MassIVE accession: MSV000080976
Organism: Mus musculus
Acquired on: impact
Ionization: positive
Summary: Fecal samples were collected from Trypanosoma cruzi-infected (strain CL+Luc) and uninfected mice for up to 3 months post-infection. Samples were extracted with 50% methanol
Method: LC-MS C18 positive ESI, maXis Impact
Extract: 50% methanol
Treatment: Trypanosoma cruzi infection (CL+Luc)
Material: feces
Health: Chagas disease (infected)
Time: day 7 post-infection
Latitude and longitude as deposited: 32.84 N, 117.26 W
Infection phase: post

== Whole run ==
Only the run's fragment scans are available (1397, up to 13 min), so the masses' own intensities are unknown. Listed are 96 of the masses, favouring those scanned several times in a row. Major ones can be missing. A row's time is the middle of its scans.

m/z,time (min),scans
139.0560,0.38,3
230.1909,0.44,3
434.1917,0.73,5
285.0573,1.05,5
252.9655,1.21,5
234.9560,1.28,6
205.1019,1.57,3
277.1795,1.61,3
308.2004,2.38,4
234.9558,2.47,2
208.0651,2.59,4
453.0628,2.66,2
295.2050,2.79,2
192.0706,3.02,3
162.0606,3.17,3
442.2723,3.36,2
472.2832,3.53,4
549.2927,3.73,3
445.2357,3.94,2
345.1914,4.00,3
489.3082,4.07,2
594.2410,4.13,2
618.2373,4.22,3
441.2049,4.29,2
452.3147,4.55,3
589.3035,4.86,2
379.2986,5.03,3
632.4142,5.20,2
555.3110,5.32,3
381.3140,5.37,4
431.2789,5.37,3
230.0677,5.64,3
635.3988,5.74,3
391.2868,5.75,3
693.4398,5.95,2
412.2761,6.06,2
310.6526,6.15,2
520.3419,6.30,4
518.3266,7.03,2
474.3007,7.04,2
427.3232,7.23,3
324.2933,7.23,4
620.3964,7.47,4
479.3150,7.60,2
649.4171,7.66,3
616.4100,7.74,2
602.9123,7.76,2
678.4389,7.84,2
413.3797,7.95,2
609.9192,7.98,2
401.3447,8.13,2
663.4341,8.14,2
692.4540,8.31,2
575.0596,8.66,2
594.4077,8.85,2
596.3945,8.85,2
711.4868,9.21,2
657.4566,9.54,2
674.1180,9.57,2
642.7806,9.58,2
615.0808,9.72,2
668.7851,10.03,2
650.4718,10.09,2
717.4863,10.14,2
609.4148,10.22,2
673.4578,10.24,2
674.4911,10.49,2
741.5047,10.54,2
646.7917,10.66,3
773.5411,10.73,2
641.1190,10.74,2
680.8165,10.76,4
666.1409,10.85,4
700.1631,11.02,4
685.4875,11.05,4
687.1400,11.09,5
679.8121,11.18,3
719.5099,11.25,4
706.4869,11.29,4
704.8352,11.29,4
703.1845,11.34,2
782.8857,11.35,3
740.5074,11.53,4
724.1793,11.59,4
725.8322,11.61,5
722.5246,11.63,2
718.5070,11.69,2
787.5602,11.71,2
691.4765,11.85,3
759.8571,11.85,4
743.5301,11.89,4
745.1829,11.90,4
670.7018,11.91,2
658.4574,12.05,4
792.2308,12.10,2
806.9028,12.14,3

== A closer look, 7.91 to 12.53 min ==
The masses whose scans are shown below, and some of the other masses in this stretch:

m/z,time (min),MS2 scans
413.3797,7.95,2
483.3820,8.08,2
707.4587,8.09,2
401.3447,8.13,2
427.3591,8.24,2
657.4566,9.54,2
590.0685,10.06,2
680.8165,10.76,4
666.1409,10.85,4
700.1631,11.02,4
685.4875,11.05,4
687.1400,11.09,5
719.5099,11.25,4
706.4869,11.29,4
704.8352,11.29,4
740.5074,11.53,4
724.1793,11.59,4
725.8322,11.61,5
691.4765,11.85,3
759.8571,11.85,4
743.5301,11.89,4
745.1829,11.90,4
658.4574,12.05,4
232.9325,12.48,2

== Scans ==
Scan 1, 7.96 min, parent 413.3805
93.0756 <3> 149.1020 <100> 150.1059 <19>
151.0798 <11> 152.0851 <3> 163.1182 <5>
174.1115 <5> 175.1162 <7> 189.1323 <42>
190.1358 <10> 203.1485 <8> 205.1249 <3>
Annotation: Ion formula probably C29H49O+. This scan alone may not settle the call. Some main peaks are unassigned, so the spectrum may be mixed.

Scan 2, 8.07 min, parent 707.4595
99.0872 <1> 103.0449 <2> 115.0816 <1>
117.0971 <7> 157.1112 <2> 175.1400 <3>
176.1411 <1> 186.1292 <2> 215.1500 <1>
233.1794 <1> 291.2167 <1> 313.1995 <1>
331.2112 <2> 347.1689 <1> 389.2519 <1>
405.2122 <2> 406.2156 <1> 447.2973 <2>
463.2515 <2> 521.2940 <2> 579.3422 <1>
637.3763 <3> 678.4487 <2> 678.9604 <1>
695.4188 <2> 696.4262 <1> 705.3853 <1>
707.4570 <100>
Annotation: Ion formula probably C34H68NaO13+. This scan alone may not settle the call.

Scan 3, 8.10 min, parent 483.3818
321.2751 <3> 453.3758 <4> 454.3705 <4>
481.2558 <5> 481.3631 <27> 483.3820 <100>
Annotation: Ion formula probably C30H52NaO3+. This scan alone may not settle the call.

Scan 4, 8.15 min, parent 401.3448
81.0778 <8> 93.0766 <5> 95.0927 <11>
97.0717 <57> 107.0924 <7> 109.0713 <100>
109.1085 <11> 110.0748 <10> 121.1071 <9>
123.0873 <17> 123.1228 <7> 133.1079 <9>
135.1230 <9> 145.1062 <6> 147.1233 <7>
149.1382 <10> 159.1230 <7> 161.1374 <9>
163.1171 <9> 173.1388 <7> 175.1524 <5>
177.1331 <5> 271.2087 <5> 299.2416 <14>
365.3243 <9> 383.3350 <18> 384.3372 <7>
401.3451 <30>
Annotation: Ion C27H45O2+, likely [M+H]+ of C27H44O2; structure open. Some main peaks are unassigned, so the spectrum may be mixed.

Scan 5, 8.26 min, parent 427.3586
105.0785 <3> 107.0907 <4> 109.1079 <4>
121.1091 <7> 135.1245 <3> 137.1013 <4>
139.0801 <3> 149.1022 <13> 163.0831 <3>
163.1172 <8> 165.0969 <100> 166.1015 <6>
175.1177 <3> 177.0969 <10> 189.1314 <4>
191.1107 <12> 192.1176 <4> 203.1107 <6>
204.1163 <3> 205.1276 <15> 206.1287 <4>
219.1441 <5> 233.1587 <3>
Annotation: Ion formula probably C29H47O2+. This scan alone may not settle the call. Some main peaks are unassigned, so the spectrum may be mixed.

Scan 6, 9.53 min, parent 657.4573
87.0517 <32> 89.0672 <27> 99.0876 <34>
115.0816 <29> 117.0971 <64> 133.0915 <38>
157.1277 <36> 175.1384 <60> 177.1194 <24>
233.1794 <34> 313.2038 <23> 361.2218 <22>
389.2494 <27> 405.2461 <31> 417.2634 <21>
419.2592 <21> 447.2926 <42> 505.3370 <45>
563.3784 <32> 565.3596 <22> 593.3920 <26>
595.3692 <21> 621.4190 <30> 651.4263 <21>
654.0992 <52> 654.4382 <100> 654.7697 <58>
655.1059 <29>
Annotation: Ion formula probably C34H66NaO10+. The call may need more than this one scan. Some main peaks are unassigned, so the spectrum may be mixed.

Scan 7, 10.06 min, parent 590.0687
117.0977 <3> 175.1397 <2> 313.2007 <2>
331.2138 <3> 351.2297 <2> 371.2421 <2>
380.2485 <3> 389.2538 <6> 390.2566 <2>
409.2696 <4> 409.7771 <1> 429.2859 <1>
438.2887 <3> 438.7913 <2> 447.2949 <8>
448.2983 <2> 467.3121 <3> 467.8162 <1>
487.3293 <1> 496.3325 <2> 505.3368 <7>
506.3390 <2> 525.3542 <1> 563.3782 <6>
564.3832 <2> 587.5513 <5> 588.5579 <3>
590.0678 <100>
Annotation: Reads as inorganic or metal-containing ion. This scan alone may not settle the call.

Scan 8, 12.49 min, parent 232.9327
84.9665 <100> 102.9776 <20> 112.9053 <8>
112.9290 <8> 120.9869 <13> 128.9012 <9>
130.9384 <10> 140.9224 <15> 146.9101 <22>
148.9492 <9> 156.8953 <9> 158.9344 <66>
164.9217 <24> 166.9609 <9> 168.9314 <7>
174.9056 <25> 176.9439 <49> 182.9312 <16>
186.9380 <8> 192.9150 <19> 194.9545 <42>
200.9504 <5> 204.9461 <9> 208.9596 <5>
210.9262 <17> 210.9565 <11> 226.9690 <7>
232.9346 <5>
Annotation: Reads as inorganic or metal-containing ion.

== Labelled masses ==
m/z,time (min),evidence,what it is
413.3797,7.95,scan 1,tentatively C29H49O+ (the spectrum may be mixed)
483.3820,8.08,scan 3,tentatively C30H52NaO3+
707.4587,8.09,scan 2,"tentatively C34H68NaO13+, in a PEG-type series, so probably a contaminant"
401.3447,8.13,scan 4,probably C27H44O2 [M+H]+ (the spectrum may be mixed)
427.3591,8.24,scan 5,tentatively C29H47O2+ (the spectrum may be mixed)
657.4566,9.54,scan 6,"tentatively C34H66NaO10+ (the spectrum may be mixed), in a PEG-type series, so probably a contaminant"
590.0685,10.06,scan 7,probably an inorganic or metal-containing ion
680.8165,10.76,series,"probably a PEG-type polymer or detergent, one of a series with steps of C2H4O"
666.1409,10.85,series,"probably a PEG-type polymer or detergent, one of a series with steps of C2H4O"
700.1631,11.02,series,"probably a PEG-type polymer or detergent, one of a series with steps of C2H4O"
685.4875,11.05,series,"probably a PEG-type polymer or detergent, one of a series with steps of C2H4O"
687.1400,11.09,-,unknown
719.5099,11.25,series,"probably a PEG-type polymer or detergent, one of a series with steps of C2H4O"
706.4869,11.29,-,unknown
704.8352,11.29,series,"probably a PEG-type polymer or detergent, one of a series with steps of C2H4O"
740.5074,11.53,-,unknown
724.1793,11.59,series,"probably a PEG-type polymer or detergent, one of a series with steps of C2H4O"
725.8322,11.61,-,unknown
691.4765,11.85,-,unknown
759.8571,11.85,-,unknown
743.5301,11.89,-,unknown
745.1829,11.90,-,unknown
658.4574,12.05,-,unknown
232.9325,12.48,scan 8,probably an inorganic or metal-containing ion